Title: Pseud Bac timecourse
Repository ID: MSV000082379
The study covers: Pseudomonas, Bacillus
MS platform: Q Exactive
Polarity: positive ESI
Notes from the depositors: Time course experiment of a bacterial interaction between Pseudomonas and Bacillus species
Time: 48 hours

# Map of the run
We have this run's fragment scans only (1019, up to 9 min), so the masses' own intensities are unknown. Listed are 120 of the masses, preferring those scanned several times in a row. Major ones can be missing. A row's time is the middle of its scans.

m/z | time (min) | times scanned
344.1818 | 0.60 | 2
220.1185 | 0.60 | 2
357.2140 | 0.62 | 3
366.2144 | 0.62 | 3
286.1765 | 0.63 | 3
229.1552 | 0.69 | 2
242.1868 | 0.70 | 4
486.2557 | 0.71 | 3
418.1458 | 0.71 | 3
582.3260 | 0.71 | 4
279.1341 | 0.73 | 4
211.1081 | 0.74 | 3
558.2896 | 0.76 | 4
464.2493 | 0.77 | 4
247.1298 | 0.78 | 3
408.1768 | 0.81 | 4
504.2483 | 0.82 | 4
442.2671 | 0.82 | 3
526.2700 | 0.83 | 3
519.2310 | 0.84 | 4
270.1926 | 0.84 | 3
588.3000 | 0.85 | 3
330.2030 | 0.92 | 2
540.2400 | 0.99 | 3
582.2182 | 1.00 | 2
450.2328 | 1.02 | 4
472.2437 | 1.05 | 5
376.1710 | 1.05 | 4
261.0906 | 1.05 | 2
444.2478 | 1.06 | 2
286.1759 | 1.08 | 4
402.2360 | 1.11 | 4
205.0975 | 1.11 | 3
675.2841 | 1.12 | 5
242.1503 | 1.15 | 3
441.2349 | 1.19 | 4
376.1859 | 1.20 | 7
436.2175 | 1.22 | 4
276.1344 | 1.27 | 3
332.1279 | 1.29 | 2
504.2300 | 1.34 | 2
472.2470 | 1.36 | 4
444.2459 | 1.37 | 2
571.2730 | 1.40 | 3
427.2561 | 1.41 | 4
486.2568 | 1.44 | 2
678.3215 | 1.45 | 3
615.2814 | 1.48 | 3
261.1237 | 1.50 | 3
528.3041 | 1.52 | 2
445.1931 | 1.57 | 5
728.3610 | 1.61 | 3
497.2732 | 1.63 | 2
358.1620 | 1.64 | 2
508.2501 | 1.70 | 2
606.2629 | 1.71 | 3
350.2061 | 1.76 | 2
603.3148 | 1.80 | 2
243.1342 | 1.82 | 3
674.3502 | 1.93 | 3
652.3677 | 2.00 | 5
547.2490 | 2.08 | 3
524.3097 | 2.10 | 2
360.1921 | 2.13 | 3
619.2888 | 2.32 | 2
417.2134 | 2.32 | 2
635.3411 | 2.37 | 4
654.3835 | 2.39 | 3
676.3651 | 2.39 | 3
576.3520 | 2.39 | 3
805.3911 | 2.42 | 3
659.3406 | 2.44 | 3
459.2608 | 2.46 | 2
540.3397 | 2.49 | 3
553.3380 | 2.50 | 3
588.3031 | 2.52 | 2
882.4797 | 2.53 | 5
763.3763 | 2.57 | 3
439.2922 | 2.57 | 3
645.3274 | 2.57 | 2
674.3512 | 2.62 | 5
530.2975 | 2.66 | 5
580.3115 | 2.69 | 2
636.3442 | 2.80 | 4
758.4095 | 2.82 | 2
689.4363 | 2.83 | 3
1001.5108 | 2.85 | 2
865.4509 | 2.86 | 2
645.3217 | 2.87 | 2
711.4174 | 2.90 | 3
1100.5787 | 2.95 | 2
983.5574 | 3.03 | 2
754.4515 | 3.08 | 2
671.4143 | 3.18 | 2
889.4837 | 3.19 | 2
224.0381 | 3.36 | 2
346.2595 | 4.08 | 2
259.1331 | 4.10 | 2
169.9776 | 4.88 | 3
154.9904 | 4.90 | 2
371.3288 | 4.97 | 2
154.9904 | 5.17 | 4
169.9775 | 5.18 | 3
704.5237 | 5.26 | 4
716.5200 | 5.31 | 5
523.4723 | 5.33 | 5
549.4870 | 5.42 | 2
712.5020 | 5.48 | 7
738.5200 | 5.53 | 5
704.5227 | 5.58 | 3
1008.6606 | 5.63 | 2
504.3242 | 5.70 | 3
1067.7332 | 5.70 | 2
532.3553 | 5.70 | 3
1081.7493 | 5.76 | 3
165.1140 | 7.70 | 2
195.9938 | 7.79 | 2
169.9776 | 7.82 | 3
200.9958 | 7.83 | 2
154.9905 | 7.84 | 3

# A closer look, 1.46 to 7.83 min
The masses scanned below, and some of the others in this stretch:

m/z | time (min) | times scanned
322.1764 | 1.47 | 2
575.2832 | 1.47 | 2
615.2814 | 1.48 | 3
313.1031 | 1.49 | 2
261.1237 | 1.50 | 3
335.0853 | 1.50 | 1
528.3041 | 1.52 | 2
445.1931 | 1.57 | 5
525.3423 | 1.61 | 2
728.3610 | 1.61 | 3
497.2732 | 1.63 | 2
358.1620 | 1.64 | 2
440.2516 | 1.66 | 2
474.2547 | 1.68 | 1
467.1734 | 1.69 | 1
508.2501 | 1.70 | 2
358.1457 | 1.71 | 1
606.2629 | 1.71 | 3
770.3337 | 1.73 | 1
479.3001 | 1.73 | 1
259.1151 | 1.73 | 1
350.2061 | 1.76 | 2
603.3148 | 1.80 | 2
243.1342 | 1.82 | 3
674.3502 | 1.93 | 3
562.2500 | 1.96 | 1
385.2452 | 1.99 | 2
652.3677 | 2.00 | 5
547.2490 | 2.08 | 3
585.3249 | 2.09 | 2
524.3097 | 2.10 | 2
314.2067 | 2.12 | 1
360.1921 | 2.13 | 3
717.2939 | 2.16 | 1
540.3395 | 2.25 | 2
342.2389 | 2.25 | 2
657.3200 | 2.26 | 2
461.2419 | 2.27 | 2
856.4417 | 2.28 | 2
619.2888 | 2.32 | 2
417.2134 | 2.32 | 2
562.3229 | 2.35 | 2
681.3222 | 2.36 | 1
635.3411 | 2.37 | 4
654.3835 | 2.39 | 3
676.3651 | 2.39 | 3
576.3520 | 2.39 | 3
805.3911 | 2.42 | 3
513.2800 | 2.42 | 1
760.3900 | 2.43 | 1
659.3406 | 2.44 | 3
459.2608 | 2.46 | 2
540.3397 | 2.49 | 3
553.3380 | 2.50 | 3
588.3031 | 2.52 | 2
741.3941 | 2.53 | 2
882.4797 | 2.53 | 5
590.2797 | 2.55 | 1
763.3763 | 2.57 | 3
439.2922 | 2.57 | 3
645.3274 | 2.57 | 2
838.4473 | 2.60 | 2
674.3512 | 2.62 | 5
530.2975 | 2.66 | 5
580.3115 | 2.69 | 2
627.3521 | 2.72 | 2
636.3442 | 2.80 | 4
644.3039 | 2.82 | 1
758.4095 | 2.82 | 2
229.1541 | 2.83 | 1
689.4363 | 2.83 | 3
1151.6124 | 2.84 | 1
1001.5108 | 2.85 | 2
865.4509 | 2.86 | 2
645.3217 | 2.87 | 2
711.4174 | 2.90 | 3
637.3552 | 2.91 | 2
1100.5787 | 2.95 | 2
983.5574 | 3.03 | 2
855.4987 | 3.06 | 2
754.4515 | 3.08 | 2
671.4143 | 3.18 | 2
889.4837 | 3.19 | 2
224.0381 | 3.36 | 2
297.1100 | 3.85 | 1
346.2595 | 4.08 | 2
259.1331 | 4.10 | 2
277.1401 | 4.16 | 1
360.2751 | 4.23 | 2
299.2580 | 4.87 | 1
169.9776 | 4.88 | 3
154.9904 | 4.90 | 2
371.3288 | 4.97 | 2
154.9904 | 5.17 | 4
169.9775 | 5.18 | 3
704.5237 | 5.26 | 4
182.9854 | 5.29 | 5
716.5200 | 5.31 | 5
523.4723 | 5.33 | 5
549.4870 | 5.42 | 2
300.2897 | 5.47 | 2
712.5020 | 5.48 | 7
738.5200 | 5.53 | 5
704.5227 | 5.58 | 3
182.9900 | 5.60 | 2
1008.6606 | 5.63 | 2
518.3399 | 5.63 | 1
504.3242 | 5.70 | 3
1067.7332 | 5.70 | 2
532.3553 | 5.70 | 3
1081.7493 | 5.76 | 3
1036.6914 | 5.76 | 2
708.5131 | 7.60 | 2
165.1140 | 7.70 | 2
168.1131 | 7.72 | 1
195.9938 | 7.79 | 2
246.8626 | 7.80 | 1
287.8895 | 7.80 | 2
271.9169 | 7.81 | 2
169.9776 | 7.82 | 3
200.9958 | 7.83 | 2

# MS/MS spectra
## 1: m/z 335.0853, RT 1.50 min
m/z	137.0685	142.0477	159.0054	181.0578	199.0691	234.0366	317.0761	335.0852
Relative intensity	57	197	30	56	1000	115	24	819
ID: [M+Na]+ of C13H16N2O7; a weak lead is CC(O)C(NC(=O)CNC(=O)c1cccc(O)c1O)C(=O)O or something close to it.
Possible structures for C13H16N2O7 [M+Na]+ (probability): CC(O)C(NC(=O)CNC(=O)c1cccc(O)c1O)C(=O)O (40%); not listed (60%)
Peak assignments: m/z 335.0852 C13H16N2NaO7+ (precursor); m/z 234.0366 C9H9NNaO5+; m/z 199.0691 C6H12N2NaO4+; m/z 181.0578 C6H10N2NaO3+; m/z 142.0477 C4H9NNaO3+; m/z 137.0685 C5H10N2NaO+

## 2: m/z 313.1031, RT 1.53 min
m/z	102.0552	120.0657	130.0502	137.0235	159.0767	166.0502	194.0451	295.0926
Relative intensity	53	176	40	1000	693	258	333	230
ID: Comes out with scan 1, and the two masses fit one molecule, C13H16N2O7, as [M+Na]+ there and [M+H]+ here. [M+H]+ of C13H16N2O7; a weak lead is CC(O)C(NC(=O)CNC(=O)c1cccc(O)c1O)C(=O)O or something close to it.
Peak assignments: m/z 295.0926 C13H15N2O6+; m/z 194.0451 C9H8NO4+; m/z 166.0502 C8H8NO3+; m/z 159.0767 C6H11N2O3+; m/z 137.0235 C7H5O3+; m/z 120.0657 C4H10NO3+; m/z 102.0552 C4H8NO2+

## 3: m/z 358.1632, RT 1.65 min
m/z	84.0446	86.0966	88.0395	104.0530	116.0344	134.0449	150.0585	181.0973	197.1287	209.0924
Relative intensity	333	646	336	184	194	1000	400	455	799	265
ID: Likely formula C15H23N3O7 ([M+H]+, ion C15H24N3O7+). A better scan would help confirm this.
Possible structures (probability): CC(C)CC(NC(=O)C1CCC(=O)N1)C(=O)NC(CC(=O)O)C(=O)O as [M+H]+ (in silico) (13%); Glu-Leu-Asp, CC(C)CC(NC(=O)C(N)CCC(=O)O)C(=O)NC(CC(=O)O)C(=O)O as [M+H-H2O]+ (4%); not listed (83%)
Peak assignments: m/z 209.0924 C10H13N2O3+; m/z 197.1287 C10H17N2O2+; m/z 181.0973 C9H13N2O2+; m/z 134.0449 C4H8NO4+; m/z 116.0344 C4H6NO3+; m/z 88.0395 C3H6NO2+; m/z 86.0966 C5H12N+; m/z 84.0446 C4H6NO+

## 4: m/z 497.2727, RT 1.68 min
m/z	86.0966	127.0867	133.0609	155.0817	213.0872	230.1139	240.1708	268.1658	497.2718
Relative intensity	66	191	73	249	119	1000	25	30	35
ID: [M+H]+ of C22H36N6O7; a weak lead is CCC(C)C(NC(=O)C1CCCN1C(=O)CN)C(=O)N1CCCC1C(=O)NC(CC(N)=O)C(=O)O or something close to it. Class: Polypeptides.
Peak assignments: m/z 497.2718 C22H37N6O7+ (precursor); m/z 230.1139 C9H16N3O4+; m/z 213.0872 C9H13N2O4+; m/z 155.0817 C7H11N2O2+; m/z 133.0609 C4H9N2O3+; m/z 127.0867 C6H11N2O+; m/z 86.0966 C5H12N+

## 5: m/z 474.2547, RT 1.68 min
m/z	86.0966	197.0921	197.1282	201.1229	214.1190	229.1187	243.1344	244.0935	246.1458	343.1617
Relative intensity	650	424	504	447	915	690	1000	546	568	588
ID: Best ion formula, uncertain: C20H36N5O8+.
Peak assignments: m/z 343.1617 C14H23N4O6+; m/z 246.1458 C10H20N3O4+; m/z 244.0935 C9H14N3O5+; m/z 243.1344 C11H19N2O4+; m/z 229.1187 C10H17N2O4+; m/z 214.1190 C9H16N3O3+; m/z 201.1229 C9H17N2O3+; m/z 197.1282 C10H17N2O2+; m/z 197.0921 C9H13N2O3+; m/z 86.0966 C5H12N+

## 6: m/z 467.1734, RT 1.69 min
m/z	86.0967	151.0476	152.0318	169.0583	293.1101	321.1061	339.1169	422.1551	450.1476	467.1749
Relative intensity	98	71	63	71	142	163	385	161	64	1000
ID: Ranked ion formulas (unconfirmed): C18H28N4NaO9+ 0.17. Precursor loses NH3 to 450.1476. Low-mass fragments fit 86.0967 C5H12N+. Possible markers: 86.0967 (leucine or isoleucine immonium).

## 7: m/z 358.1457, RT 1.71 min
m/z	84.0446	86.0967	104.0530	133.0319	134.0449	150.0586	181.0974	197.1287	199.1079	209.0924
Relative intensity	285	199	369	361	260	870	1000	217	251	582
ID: Best ion formula, uncertain: C15H24N3O5S+.
Peak assignments: m/z 209.0924 C10H13N2O3+; m/z 199.1079 C9H15N2O3+; m/z 197.1287 C10H17N2O2+; m/z 181.0974 C9H13N2O2+; m/z 150.0586 C5H12NO2S+; m/z 134.0449 C4H8NO4+; m/z 133.0319 C5H9O2S+; m/z 104.0530 C4H10NS+; m/z 86.0967 C5H12N+; m/z 84.0446 C4H6NO+

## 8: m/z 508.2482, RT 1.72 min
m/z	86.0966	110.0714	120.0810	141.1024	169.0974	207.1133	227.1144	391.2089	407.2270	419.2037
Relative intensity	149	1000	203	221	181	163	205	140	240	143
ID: Ranked ion formulas (unconfirmed): C25H38N3O6S+ 0.32. Low-mass fragments fit 169.0974 C8H13N2O2+, 141.1024 C7H13N2O+, 120.0810 C8H10N+, 86.0966 C5H12N+. Possible markers: 120.0810 (phenylalanine immonium).

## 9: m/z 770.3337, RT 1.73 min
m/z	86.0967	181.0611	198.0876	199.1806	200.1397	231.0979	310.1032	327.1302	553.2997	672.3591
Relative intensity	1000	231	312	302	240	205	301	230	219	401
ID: Likely formula C29H52N7O15P ([M+H]+, ion C29H53N7O15P+).
Peak assignments: m/z 672.3591 C29H50N7O11+; m/z 200.1397 C9H18N3O2+; m/z 199.1806 C11H23N2O+; m/z 198.0876 C8H12N3O3+; m/z 181.0611 C8H9N2O3+; m/z 86.0967 C5H12N+

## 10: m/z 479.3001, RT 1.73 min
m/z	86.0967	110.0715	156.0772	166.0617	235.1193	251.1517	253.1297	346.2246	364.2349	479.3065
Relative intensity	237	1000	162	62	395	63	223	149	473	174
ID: Low-mass fragments fit 86.0967 C5H12N+. Possible markers: 86.0967 (leucine or isoleucine immonium).

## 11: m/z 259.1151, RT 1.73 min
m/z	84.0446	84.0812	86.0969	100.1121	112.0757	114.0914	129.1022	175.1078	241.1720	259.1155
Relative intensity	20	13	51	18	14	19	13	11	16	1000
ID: Low-mass fragments fit 114.0914 C6H12NO+, 100.1121 C6H14N+, 86.0969 C5H12N+, 84.0812 C5H10N+, 84.0446 C4H6NO+. Possible markers: 86.0969 (leucine or isoleucine immonium), 84.0812 (lysine or pipecolate immonium), 84.0446 (glutamate or glutamine fragment).

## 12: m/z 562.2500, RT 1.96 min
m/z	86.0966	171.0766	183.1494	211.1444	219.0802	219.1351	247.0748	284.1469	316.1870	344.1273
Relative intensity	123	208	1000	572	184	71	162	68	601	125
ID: Low-mass fragments fit 171.0766 C7H11N2O3+, 86.0966 C5H12N+.

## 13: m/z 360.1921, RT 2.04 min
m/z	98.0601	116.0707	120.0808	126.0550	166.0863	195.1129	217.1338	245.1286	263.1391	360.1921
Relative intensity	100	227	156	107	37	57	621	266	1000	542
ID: [M+H]+ of C19H25N3O4; a weak lead is Pro-Pro-Phe, O=C(O)C(Cc1ccccc1)NC(=O)C1CCCN1C(=O)C1CCCN1 or something close to it. Class: Polypeptides.
Possible structures for C19H25N3O4 [M+H]+ (probability): Pro-Pro-Phe, O=C(O)C(Cc1ccccc1)NC(=O)C1CCCN1C(=O)C1CCCN1 (38%); Pro-Phe-Pro, O=C(NC(Cc1ccccc1)C(=O)N1CCCC1C(=O)O)C1CCCN1 (9%); not listed (53%)
Peak assignments: m/z 360.1921 C19H26N3O4+ (precursor); m/z 263.1391 C14H19N2O3+; m/z 245.1286 C14H17N2O2+; m/z 217.1338 C13H17N2O+; m/z 195.1129 C10H15N2O2+; m/z 126.0550 C6H8NO2+; m/z 120.0808 C8H10N+; m/z 116.0707 C5H10NO2+; m/z 98.0601 C5H8NO+

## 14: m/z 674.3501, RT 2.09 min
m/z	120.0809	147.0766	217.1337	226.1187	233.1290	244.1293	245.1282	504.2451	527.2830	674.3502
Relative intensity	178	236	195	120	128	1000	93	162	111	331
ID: [M+H]+ of C32H47N7O9; a weak lead is CC(N)C(=O)NC(C(=O)N1CCCC1C(=O)NC(Cc1ccc(O)cc1)C(=O)N1CCCC1C(=O)NC(CCC(N)=O)C(=O)O)C(C)C or something close to it.
Peak assignments: m/z 674.3502 C32H48N7O9+ (precursor); m/z 527.2830 C23H39N6O8+; m/z 504.2451 C24H34N5O7+; m/z 245.1282 C14H17N2O2+; m/z 244.1293 C10H18N3O4+; m/z 233.1290 C13H17N2O2+; m/z 226.1187 C10H16N3O3+; m/z 217.1337 C13H17N2O+; m/z 147.0766 C5H11N2O3+; m/z 120.0809 C8H10N+

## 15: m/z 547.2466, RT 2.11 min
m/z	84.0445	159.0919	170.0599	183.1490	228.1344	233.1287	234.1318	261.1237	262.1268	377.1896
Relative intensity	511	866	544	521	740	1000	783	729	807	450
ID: Likely formula C23H36N6O8 ([M+Na]+, ion C23H36N6NaO8+). A better scan would help confirm this.
Peak assignments: m/z 261.1237 C14H17N2O3+; m/z 234.1318 C9H17N5NaO+; m/z 233.1287 C13H17N2O2+; m/z 228.1344 C10H18N3O3+; m/z 183.1490 C10H19N2O+; m/z 170.0599 C11H8NO+; m/z 159.0919 C10H11N2+; m/z 84.0445 C4H6NO+

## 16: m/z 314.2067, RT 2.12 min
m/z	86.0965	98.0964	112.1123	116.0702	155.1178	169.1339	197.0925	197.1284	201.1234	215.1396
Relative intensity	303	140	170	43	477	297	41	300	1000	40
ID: Likely formula C15H27N3O4 ([M+H]+, ion C15H28N3O4+).
Peak assignments: m/z 201.1234 C9H17N2O3+; m/z 197.1284 C10H17N2O2+; m/z 197.0925 C9H13N2O3+; m/z 169.1339 C9H17N2O+; m/z 155.1178 C8H15N2O+; m/z 116.0702 C5H10NO2+; m/z 112.1123 C7H14N+; m/z 98.0964 C6H12N+; m/z 86.0965 C5H12N+

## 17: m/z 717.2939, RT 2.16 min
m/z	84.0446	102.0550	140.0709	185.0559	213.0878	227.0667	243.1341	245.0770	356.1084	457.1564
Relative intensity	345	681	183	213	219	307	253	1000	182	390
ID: Likely formula C29H44N6O15 ([M+H]+, ion C29H45N6O15+).
Peak assignments: m/z 245.0770 C9H13N2O6+; m/z 243.1341 C11H19N2O4+; m/z 185.0559 C7H9N2O4+; m/z 140.0709 C7H10NO2+; m/z 102.0550 C4H8NO2+; m/z 84.0446 C4H6NO+

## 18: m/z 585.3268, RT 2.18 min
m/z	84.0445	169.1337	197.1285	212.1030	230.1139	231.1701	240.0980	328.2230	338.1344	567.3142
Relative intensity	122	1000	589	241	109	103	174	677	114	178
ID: [M+H]+ of C26H44N6O9; a weak lead is CC(C)CC(NC(=O)C(NC(=O)C1CCCN1C(=O)C(CCC(=O)O)NC(=O)C(N)CCC(N)=O)C(C)C)C(=O)O or something close to it.
Possible structures for C26H44N6O9 [M+H]+ (probability): CC(C)CC(NC(=O)C(NC(=O)C1CCCN1C(=O)C(CCC(=O)O)NC(=O)C(N)CCC(N)=O)C(C)C)C(=O)O (34%); not listed (66%)
Peak assignments: m/z 567.3142 C26H43N6O8+; m/z 338.1344 C15H20N3O6+; m/z 328.2230 C16H30N3O4+; m/z 240.0980 C10H14N3O4+; m/z 231.1701 C11H23N2O3+; m/z 230.1139 C9H16N3O4+; m/z 212.1030 C9H14N3O3+; m/z 197.1285 C10H17N2O2+; m/z 169.1337 C9H17N2O+; m/z 84.0445 C4H6NO+

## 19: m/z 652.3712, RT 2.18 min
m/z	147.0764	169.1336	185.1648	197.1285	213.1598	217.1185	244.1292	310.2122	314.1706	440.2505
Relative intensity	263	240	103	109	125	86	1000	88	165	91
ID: Likely formula C30H49N7O9 ([M+H]+, ion C30H50N7O9+).
Peak assignments: m/z 440.2505 C20H34N5O6+; m/z 314.1706 C14H24N3O5+; m/z 310.2122 C16H28N3O3+; m/z 244.1292 C10H18N3O4+; m/z 217.1185 C9H17N2O4+; m/z 213.1598 C11H21N2O2+; m/z 197.1285 C10H17N2O2+; m/z 185.1648 C10H21N2O+; m/z 169.1336 C9H17N2O+; m/z 147.0764 C5H11N2O3+

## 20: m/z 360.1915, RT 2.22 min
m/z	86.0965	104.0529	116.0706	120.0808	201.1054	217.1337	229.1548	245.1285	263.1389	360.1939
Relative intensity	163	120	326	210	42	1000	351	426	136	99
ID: [M+H]+ of C19H25N3O4; probably Pro-Phe-Pro, O=C(NC(Cc1ccccc1)C(=O)N1CCCC1C(=O)O)C1CCCN1 or a near isomer.
Peak assignments: m/z 360.1939 C19H26N3O4+ (precursor); m/z 263.1389 C14H19N2O3+; m/z 245.1285 C14H17N2O2+; m/z 229.1548 C11H21N2O3+; m/z 217.1337 C13H17N2O+; m/z 120.0808 C8H10N+; m/z 116.0706 C5H10NO2+; m/z 86.0965 C5H12N+

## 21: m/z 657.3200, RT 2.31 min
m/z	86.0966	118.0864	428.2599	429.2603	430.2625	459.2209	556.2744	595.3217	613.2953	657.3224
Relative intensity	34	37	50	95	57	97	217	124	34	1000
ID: Likely formula C30H46N6O9 ([M+Na]+, ion C30H46N6NaO9+). A better scan would help confirm this.
Possible structures for C30H46N6O9 [M+Na]+ (probability): CC(C)CC(NC(=O)C1CCCN1C(=O)C1CCC(=O)N1)C(=O)N1CCCC1C(=O)N1CCCC1C(=O)NC(C(=O)O)C(C)O (in silico) (9%); CCC(C)C(NC(=O)C1CCCN1C(=O)C1CCC(=O)N1)C(=O)N1CCCC1C(=O)N1CCCC1C(=O)NC(C(=O)O)C(C)O (in silico) (5%); not listed (86%)
Peak assignments: m/z 657.3224 C30H46N6NaO9+ (precursor); m/z 595.3217 C29H44N6NaO6+; m/z 430.2625 C17H37N5NaO6+; m/z 118.0864 C5H12NO2+; m/z 86.0966 C5H12N+

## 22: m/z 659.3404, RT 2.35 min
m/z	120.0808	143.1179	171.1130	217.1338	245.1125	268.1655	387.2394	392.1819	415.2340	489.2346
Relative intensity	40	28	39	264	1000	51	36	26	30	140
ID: [M+H]+ of C32H46N6O9; probably CC(NC(=O)C(N)C(C)C)C(=O)N1CCCC1C(=O)NC(Cc1ccccc1)C(=O)N1CCCC1C(=O)NC(CCC(=O)O)C(=O)O or a near isomer.
Peak assignments: m/z 489.2346 C24H33N4O7+; m/z 268.1655 C13H22N3O3+; m/z 245.1125 C10H17N2O5+; m/z 217.1338 C13H17N2O+; m/z 120.0808 C8H10N+

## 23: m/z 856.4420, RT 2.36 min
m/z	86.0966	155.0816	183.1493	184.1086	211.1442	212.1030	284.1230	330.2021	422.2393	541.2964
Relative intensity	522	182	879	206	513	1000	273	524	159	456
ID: Best ion formula, uncertain: C37H62N9O14+.
Peak assignments: m/z 330.2021 C15H28N3O5+; m/z 212.1030 C9H14N3O3+; m/z 211.1442 C11H19N2O2+; m/z 184.1086 C8H14N3O2+; m/z 183.1493 C10H19N2O+; m/z 155.0816 C7H11N2O2+; m/z 86.0966 C5H12N+

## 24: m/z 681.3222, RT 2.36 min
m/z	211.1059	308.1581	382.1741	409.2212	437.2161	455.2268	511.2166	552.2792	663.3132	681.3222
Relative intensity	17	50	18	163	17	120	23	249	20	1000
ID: Appears at about the same time as scan 22, and together they fit one molecule, C32H46N6O9, as [M+H]+ there and [M+Na]+ here. [M+Na]+ of C32H46N6O9; a weak lead is CC(NC(=O)C(N)C(C)C)C(=O)N1CCCC1C(=O)NC(Cc1ccccc1)C(=O)N1CCCC1C(=O)NC(CCC(=O)O)C(=O)O or something close to it.
Possible structures for C32H46N6O9 [M+Na]+ (probability): CC(NC(=O)C(N)C(C)C)C(=O)N1CCCC1C(=O)NC(Cc1ccccc1)C(=O)N1CCCC1C(=O)NC(CCC(=O)O)C(=O)O (35%); not listed (65%)
Peak assignments: m/z 681.3222 C32H46N6NaO9+ (precursor); m/z 663.3132 C32H44N6NaO8+; m/z 552.2792 C27H39N5NaO6+; m/z 211.1059 C8H16N2NaO3+

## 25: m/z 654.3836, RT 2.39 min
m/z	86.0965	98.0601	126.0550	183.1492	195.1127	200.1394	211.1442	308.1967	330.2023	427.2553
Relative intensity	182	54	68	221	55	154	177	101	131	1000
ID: [M+H]+ of C30H51N7O9; a weak lead is CCC(C)C(NC(=O)C(N)CC(N)=O)C(=O)N1CCCC1C(=O)N1CCCC1C(=O)NC(CC(C)C)C(=O)NC(C(=O)O)C(C)O or something close to it.
Peak assignments: m/z 427.2553 C20H35N4O6+; m/z 308.1967 C16H26N3O3+; m/z 211.1442 C11H19N2O2+; m/z 200.1394 C9H18N3O2+; m/z 195.1127 C10H15N2O2+; m/z 183.1492 C10H19N2O+; m/z 126.0550 C6H8NO2+; m/z 98.0601 C5H8NO+; m/z 86.0965 C5H12N+

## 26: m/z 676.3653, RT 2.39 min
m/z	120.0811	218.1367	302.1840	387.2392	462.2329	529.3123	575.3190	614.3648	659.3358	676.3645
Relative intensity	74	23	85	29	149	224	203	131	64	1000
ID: Elutes with scan 22, and the two masses fit one molecule, C32H46N6O9, as [M+H]+ there and [M+NH4]+ here. From this scan alone: [M+Na]+ of C30H51N7O9; a weak lead is CCC(C)C(NC(=O)C(N)CC(N)=O)C(=O)N1CCCC1C(=O)N1CCCC1C(=O)NC(CC(C)C)C(=O)NC(C(=O)O)C(C)O or something close to it.
Peak assignments: m/z 676.3645 C30H51N7NaO9+ (precursor); m/z 659.3358 C30H48N6NaO9+; m/z 614.3648 C29H49N7NaO6+; m/z 120.0811 C8H10N+

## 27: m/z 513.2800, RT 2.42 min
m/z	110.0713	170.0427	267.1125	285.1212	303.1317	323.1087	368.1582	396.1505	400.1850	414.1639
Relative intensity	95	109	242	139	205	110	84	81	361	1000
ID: Ranked ion formulas (unconfirmed): C25H41N2O9+ 0.10. Low-mass fragments fit 110.0713 C5H8N3+.

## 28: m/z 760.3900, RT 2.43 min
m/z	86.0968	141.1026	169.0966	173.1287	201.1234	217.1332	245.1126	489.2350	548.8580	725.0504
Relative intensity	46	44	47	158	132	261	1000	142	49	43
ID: Likely formula C36H53N7O11 ([M+H]+, ion C36H54N7O11+).
Peak assignments: m/z 245.1126 C10H17N2O5+; m/z 217.1332 C13H17N2O+; m/z 201.1234 C9H17N2O3+; m/z 173.1287 C8H17N2O2+; m/z 169.0966 C8H13N2O2+; m/z 141.1026 C7H13N2O+; m/z 86.0968 C5H12N+

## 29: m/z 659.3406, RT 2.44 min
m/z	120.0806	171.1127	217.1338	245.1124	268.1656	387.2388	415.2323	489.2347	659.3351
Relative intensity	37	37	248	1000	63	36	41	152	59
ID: [M+H]+ of C32H46N6O9; probably CC(NC(=O)C(N)C(C)C)C(=O)N1CCCC1C(=O)NC(Cc1ccccc1)C(=O)N1CCCC1C(=O)NC(CCC(=O)O)C(=O)O or a near isomer.
Peak assignments: m/z 659.3351 C32H47N6O9+ (precursor); m/z 489.2347 C24H33N4O7+; m/z 268.1656 C13H22N3O3+; m/z 245.1124 C10H17N2O5+; m/z 217.1338 C13H17N2O+

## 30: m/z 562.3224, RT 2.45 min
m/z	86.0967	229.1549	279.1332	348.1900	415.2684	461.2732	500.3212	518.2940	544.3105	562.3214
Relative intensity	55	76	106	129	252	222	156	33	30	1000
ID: [M+Na]+ of C26H45N5O7; a weak lead is CCC(C)C(N)C(=O)N1CCCC1C(=O)N1CCCC1C(=O)NC(CC(C)C)C(=O)NC(C(=O)O)C(C)O or something close to it.
Possible structures for C26H45N5O7 [M+Na]+ (probability): CCC(C)C(N)C(=O)N1CCCC1C(=O)N1CCCC1C(=O)NC(CC(C)C)C(=O)NC(C(=O)O)C(C)O (26%); CCC(C)C(N)C(=O)N1CCCC1C(=O)N1CCCC1C(=O)NC(C(=O)NC(C(=O)O)C(C)O)C(C)CC (in silico) (5%); CC(C)CC(N)C(=O)N1CCCC1C(=O)N1CCCC1C(=O)NC(CC(C)C)C(=O)NC(C(=O)O)C(C)O (in silico) (3%); CCC(C)C(NC(=O)C1CCCN1C(=O)C1CCCN1C(=O)C(N)CC(C)C)C(=O)NC(C(=O)O)C(C)O (in silico) (3%); not listed (63%)
Peak assignments: m/z 562.3214 C26H45N5NaO7+ (precursor); m/z 544.3105 C26H43N5NaO6+; m/z 518.2940 C24H41N5NaO6+; m/z 500.3212 C25H43N5NaO4+; m/z 461.2732 C22H38N4NaO5+; m/z 348.1900 C16H27N3NaO4+; m/z 229.1549 C11H21N2O3+; m/z 86.0967 C5H12N+

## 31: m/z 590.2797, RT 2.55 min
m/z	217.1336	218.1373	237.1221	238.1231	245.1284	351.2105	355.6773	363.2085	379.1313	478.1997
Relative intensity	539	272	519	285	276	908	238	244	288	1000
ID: Likely formula C26H41N5O9 ([M+Na]+, ion C26H41N5NaO9+). A better scan would help confirm this.
Peak assignments: m/z 363.2085 C23H27N2O2+; m/z 245.1284 C14H17N2O2+; m/z 238.1231 C16H16NO+; m/z 218.1373 C9H17N5Na+; m/z 217.1336 C13H17N2O+

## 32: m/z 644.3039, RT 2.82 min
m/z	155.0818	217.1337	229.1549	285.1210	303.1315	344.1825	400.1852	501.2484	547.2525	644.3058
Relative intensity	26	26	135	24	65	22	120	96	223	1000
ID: Likely formula C33H43N5O7 ([M+Na]+, ion C33H43N5NaO7+). A better scan would help confirm this.
Possible structures for C33H43N5O7 [M+Na]+ (probability): CC(C)C(N)C(=O)NC(Cc1ccc(O)cc1)C(=O)N1CCCC1C(=O)NC(Cc1ccccc1)C(=O)N1CCCC1C(=O)O (in silico) (14%); CC(C)C(NC(=O)C(N)Cc1ccc(O)cc1)C(=O)N1CCCC1C(=O)NC(Cc1ccccc1)C(=O)N1CCCC1C(=O)O (6%); not listed (80%)
Peak assignments: m/z 644.3058 C33H43N5NaO7+ (precursor); m/z 547.2525 C28H36N4NaO6+; m/z 229.1549 C11H21N2O3+; m/z 217.1337 C13H17N2O+; m/z 155.0818 C7H11N2O2+

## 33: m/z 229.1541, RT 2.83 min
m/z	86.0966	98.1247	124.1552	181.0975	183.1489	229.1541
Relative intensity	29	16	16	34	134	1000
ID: Best ion formula, uncertain: C11H21N2O3+. A better scan would help confirm this.
Peak assignments: m/z 229.1541 C11H21N2O3+ (precursor); m/z 183.1489 C10H19N2O+; m/z 181.0975 C9H13N2O2+; m/z 86.0966 C5H12N+

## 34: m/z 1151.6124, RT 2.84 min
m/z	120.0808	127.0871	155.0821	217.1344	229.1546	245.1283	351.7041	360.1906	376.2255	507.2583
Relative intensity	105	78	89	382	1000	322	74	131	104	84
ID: Low-mass fragments fit 127.0871 C6H11N2O+, 120.0808 C8H10N+.

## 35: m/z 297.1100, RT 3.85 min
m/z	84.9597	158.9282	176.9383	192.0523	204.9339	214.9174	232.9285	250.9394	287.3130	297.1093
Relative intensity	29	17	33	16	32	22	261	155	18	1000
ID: Likely inorganic or metal-containing ion.

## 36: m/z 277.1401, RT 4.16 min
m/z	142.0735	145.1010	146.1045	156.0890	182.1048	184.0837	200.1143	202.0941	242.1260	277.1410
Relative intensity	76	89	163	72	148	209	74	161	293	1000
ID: The ion is C14H22NaO4+. This ion alone may not settle the call.

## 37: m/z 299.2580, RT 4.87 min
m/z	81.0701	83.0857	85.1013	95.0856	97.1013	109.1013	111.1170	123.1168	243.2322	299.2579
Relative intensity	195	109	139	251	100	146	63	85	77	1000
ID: Tentatively the lipid MG 15:0 (C18H36O4, [M+H-H2O]+).
Peak assignments: m/z 299.2579 C18H35O3+ (precursor); m/z 243.2322 C15H31O2+; m/z 123.1168 C9H15+; m/z 111.1170 C8H15+; m/z 109.1013 C8H13+; m/z 97.1013 C7H13+; m/z 95.0856 C7H11+; m/z 85.1013 C6H13+; m/z 83.0857 C6H11+; m/z 81.0701 C6H9+

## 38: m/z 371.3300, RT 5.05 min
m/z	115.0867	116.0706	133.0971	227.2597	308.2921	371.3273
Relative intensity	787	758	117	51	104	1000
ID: Low-mass fragments fit 133.0971 C5H13N2O2+, 116.0706 C5H10NO2+, 115.0867 C5H11N2O+.

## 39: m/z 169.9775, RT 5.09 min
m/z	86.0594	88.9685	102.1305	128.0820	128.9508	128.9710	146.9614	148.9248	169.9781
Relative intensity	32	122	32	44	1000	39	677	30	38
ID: Likely inorganic or metal-containing ion.

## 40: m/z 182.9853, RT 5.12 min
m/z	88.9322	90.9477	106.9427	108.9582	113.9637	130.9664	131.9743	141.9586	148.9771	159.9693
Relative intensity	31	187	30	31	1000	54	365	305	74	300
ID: Likely inorganic or metal-containing ion.

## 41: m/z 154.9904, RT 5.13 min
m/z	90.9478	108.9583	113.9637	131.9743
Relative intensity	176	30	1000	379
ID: Likely inorganic or metal-containing ion.

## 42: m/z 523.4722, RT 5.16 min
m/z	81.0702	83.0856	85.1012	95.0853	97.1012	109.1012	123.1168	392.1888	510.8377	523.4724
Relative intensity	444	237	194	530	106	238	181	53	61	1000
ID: Best ion formula, uncertain: C33H63O4+.
Peak assignments: m/z 523.4724 C33H63O4+ (precursor); m/z 123.1168 C9H15+; m/z 109.1012 C8H13+; m/z 97.1012 C7H13+; m/z 95.0853 C7H11+; m/z 85.1012 C6H13+; m/z 83.0856 C6H11+; m/z 81.0702 C6H9+

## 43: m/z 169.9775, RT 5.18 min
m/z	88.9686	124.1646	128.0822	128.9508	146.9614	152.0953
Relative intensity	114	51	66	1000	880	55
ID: Likely inorganic or metal-containing ion.

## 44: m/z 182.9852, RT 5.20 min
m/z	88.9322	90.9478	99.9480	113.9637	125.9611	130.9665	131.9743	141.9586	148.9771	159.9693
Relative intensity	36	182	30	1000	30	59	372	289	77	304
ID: Likely inorganic or metal-containing ion.

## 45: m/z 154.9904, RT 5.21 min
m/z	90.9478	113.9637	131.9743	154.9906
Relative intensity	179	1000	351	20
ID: Likely inorganic or metal-containing ion.

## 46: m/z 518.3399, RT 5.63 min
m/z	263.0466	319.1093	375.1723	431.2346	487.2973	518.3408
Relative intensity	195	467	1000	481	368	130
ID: Ranked ion formulas (unconfirmed): C30H49NO4P+ 0.37. Precursor loses CH5N to 487.2973.

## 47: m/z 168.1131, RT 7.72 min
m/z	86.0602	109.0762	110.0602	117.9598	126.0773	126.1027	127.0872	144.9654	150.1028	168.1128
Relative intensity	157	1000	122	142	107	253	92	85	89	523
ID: Likely formula C8H13N3O ([M+H]+, ion C8H14N3O+).
Peak assignments: m/z 168.1128 C8H14N3O+ (precursor); m/z 150.1028 C8H12N3+; m/z 127.0872 C6H11N2O+; m/z 126.1027 C6H12N3+; m/z 110.0602 C6H8NO+; m/z 109.0762 C6H9N2+; m/z 86.0602 C4H8NO+

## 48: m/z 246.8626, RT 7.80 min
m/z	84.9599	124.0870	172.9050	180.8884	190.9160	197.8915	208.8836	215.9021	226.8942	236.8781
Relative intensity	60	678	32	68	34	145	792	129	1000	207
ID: Likely inorganic or metal-containing ion.

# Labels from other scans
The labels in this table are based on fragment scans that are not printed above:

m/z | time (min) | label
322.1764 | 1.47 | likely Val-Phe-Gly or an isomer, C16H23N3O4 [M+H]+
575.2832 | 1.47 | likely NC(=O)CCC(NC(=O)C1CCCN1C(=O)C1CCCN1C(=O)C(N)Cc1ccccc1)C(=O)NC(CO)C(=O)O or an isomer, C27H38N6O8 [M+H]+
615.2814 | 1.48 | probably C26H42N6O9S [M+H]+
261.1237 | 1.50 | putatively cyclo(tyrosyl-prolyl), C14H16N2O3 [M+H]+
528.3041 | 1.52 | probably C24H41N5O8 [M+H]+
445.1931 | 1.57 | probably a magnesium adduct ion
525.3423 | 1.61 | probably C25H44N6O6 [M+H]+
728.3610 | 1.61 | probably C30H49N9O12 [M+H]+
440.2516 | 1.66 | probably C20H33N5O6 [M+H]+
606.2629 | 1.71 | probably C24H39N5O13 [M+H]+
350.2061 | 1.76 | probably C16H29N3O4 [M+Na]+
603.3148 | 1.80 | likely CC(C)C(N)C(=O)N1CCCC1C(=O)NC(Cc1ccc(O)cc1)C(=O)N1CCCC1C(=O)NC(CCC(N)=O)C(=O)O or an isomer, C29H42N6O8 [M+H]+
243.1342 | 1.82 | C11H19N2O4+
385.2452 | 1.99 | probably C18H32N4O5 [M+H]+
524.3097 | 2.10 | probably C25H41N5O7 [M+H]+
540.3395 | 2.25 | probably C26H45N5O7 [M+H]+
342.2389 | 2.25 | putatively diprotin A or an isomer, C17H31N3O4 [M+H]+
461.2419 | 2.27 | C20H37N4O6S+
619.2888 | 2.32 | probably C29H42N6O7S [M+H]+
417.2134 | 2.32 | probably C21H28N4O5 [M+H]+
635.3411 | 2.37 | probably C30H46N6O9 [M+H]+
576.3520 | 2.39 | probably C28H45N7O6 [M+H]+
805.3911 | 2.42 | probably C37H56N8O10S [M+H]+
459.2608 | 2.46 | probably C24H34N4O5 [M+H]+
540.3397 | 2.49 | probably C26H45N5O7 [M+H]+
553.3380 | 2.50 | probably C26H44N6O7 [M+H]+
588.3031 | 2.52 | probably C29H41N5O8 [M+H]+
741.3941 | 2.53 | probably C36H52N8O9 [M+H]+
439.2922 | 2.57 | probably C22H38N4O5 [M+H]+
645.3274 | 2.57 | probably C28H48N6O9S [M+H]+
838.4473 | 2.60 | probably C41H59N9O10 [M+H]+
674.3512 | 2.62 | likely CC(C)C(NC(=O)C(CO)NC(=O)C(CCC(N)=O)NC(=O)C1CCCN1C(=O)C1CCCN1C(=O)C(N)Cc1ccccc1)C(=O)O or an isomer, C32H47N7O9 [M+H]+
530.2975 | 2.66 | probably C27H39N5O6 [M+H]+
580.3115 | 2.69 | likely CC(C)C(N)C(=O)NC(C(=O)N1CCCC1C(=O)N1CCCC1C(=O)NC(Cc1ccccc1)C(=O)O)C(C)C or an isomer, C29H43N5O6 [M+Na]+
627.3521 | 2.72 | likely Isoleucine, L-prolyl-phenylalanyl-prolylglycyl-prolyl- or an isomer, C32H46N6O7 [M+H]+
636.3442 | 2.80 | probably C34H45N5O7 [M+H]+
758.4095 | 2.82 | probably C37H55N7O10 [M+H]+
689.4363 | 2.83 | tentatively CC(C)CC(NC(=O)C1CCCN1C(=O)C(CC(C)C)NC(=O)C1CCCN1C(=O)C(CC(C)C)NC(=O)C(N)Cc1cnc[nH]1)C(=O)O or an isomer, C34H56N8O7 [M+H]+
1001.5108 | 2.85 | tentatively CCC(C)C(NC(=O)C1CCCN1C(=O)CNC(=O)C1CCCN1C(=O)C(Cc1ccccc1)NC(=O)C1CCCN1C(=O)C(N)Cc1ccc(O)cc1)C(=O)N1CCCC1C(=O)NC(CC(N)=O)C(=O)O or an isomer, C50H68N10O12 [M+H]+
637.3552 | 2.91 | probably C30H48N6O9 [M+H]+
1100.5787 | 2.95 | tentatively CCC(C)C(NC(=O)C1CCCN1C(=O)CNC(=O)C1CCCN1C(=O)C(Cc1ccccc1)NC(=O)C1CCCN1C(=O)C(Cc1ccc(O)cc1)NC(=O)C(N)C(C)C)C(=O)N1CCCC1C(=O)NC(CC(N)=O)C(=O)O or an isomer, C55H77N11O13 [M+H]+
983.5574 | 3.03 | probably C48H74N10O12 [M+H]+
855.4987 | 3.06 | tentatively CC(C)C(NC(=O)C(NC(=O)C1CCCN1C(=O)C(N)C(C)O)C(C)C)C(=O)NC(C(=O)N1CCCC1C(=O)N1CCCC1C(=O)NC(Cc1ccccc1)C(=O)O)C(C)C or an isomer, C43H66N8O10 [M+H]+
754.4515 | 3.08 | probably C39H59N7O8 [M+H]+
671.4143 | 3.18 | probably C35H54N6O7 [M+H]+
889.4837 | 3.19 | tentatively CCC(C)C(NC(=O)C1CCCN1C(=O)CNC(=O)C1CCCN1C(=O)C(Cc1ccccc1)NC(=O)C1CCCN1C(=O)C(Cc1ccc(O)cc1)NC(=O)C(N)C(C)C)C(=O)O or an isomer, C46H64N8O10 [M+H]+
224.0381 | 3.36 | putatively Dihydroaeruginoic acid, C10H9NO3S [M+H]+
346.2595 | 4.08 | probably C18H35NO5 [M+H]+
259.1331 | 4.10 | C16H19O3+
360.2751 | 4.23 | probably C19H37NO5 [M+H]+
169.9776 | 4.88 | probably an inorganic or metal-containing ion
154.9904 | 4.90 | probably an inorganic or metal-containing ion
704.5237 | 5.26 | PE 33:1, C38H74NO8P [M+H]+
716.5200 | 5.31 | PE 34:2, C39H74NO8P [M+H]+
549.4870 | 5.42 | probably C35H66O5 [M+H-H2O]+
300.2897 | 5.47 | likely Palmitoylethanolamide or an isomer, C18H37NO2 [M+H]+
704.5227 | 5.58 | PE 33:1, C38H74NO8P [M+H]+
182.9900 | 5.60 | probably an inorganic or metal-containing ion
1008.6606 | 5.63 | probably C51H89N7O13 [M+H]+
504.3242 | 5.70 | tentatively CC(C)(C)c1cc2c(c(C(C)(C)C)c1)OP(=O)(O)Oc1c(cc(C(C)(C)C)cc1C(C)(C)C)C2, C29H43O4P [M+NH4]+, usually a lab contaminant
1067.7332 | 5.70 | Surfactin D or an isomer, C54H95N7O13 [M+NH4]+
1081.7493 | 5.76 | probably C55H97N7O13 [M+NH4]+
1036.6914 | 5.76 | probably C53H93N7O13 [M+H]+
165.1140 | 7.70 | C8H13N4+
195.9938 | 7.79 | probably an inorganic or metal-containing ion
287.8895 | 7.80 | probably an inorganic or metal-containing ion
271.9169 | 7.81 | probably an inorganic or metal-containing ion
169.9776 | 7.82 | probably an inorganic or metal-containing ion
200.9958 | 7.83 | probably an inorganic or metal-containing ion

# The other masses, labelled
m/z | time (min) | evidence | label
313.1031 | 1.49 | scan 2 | tentatively CC(O)C(NC(=O)CNC(=O)c1cccc(O)c1O)C(=O)O or an isomer, C13H16N2O7 [M+H]+
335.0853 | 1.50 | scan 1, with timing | probably [M+Na]+ of the molecule that gives 313.1031 (tentatively CC(O)C(NC(=O)CNC(=O)c1cccc(O)c1O)C(=O)O or an isomer)
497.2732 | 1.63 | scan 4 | tentatively CCC(C)C(NC(=O)C1CCCN1C(=O)CN)C(=O)N1CCCC1C(=O)NC(CC(N)=O)C(=O)O or an isomer, C22H36N6O7 [M+H]+
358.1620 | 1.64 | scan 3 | probably C15H23N3O7 [M+H]+
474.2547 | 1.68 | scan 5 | tentatively C20H36N5O8+
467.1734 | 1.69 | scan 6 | unknown
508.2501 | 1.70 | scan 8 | unknown
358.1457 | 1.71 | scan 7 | tentatively C15H24N3O5S+
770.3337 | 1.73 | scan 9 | probably C29H52N7O15P [M+H]+
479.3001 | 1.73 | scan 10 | unknown
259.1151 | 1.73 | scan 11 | unknown
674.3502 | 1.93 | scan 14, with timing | tentatively CC(N)C(=O)NC(C(=O)N1CCCC1C(=O)NC(Cc1ccc(O)cc1)C(=O)N1CCCC1C(=O)NC(CCC(N)=O)C(=O)O)C(C)C or an isomer, C32H47N7O9 [M+H]+, though it may just be [M+Na]+ of the molecule that gives 652.3677 (C30H49N7O9)
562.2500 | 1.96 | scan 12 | unknown
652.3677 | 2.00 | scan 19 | probably C30H49N7O9 [M+H]+
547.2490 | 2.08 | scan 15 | probably C23H36N6O8 [M+Na]+
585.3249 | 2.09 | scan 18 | tentatively CC(C)CC(NC(=O)C(NC(=O)C1CCCN1C(=O)C(CCC(=O)O)NC(=O)C(N)CCC(N)=O)C(C)C)C(=O)O or an isomer, C26H44N6O9 [M+H]+
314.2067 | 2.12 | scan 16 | probably C15H27N3O4 [M+H]+
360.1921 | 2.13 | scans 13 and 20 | likely Pro-Phe-Pro or an isomer, C19H25N3O4 [M+H]+
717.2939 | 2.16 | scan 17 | probably C29H44N6O15 [M+H]+
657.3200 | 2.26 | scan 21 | probably C30H46N6O9 [M+Na]+
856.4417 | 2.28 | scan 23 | tentatively C37H62N9O14+
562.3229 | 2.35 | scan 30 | tentatively CCC(C)C(N)C(=O)N1CCCC1C(=O)N1CCCC1C(=O)NC(CC(C)C)C(=O)NC(C(=O)O)C(C)O or an isomer, C26H45N5O7 [M+Na]+
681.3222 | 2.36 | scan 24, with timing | probably [M+Na]+ of the molecule that gives 659.3406 (C32H46N6O9)
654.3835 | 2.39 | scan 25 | tentatively CCC(C)C(NC(=O)C(N)CC(N)=O)C(=O)N1CCCC1C(=O)N1CCCC1C(=O)NC(CC(C)C)C(=O)NC(C(=O)O)C(C)O or an isomer, C30H51N7O9 [M+H]+
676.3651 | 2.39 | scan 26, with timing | tentatively CCC(C)C(NC(=O)C(N)CC(N)=O)C(=O)N1CCCC1C(=O)N1CCCC1C(=O)NC(CC(C)C)C(=O)NC(C(=O)O)C(C)O or an isomer, C30H51N7O9 [M+Na]+, though it may just be [M+NH4]+ of the molecule that gives 659.3406 (C32H46N6O9)
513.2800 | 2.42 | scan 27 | unknown
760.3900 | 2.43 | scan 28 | probably C36H53N7O11 [M+H]+
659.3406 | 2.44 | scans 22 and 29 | likely CC(NC(=O)C(N)C(C)C)C(=O)N1CCCC1C(=O)NC(Cc1ccccc1)C(=O)N1CCCC1C(=O)NC(CCC(=O)O)C(=O)O or an isomer, C32H46N6O9 [M+H]+
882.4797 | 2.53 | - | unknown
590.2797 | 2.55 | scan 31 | probably C26H41N5O9 [M+Na]+
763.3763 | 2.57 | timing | probably [M+Na]+ of the molecule that gives 741.3941 (C36H52N8O9)
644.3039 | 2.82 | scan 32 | probably C33H43N5O7 [M+Na]+
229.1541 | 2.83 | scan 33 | tentatively C11H21N2O3+
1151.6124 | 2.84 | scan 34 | unknown
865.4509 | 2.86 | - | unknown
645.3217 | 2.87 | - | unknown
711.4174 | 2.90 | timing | probably [M+Na]+ of the molecule that gives 689.4363 (C34H56N8O7)
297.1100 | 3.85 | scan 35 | probably an inorganic or metal-containing ion
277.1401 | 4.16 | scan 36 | probably C14H22NaO4+
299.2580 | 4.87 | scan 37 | tentatively MG 15:0, C18H36O4 [M+H-H2O]+
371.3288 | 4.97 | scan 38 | unknown
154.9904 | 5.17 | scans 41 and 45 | probably an inorganic or metal-containing ion
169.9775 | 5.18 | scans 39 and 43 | probably an inorganic or metal-containing ion
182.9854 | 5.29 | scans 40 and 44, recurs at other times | probably an inorganic or metal-containing ion (perhaps background, or a peak's tail)
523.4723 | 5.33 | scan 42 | tentatively C33H63O4+
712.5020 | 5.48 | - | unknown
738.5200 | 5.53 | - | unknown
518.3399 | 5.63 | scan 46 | unknown
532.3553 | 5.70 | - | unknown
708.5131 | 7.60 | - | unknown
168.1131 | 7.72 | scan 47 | probably C8H13N3O [M+H]+
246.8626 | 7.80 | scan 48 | probably an inorganic or metal-containing ion

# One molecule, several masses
- At 1.49 min, 2 masses probably come from one molecule, tentatively CC(O)C(NC(=O)CNC(=O)c1cccc(O)c1O)C(=O)O or an isomer (C13H16N2O7): 313.1031 [M+H]+ and 335.0853 [M+Na]+.
- At 2.44 min, 2 masses probably come from one molecule, likely CC(NC(=O)C(N)C(C)C)C(=O)N1CCCC1C(=O)NC(Cc1ccccc1)C(=O)N1CCCC1C(=O)NC(CCC(=O)O)C(=O)O or an isomer (C32H46N6O9): 659.3406 [M+H]+ and 681.3222 [M+Na]+.
- At 2.53 min, 2 masses probably come from one molecule, C36H52N8O9: 741.3941 [M+H]+ and 763.3763 [M+Na]+.
- At 2.83 min, 2 masses probably come from one molecule, tentatively CC(C)CC(NC(=O)C1CCCN1C(=O)C(CC(C)C)NC(=O)C1CCCN1C(=O)C(CC(C)C)NC(=O)C(N)Cc1cnc[nH]1)C(=O)O or an isomer (C34H56N8O7): 689.4363 [M+H]+ and 711.4174 [M+Na]+.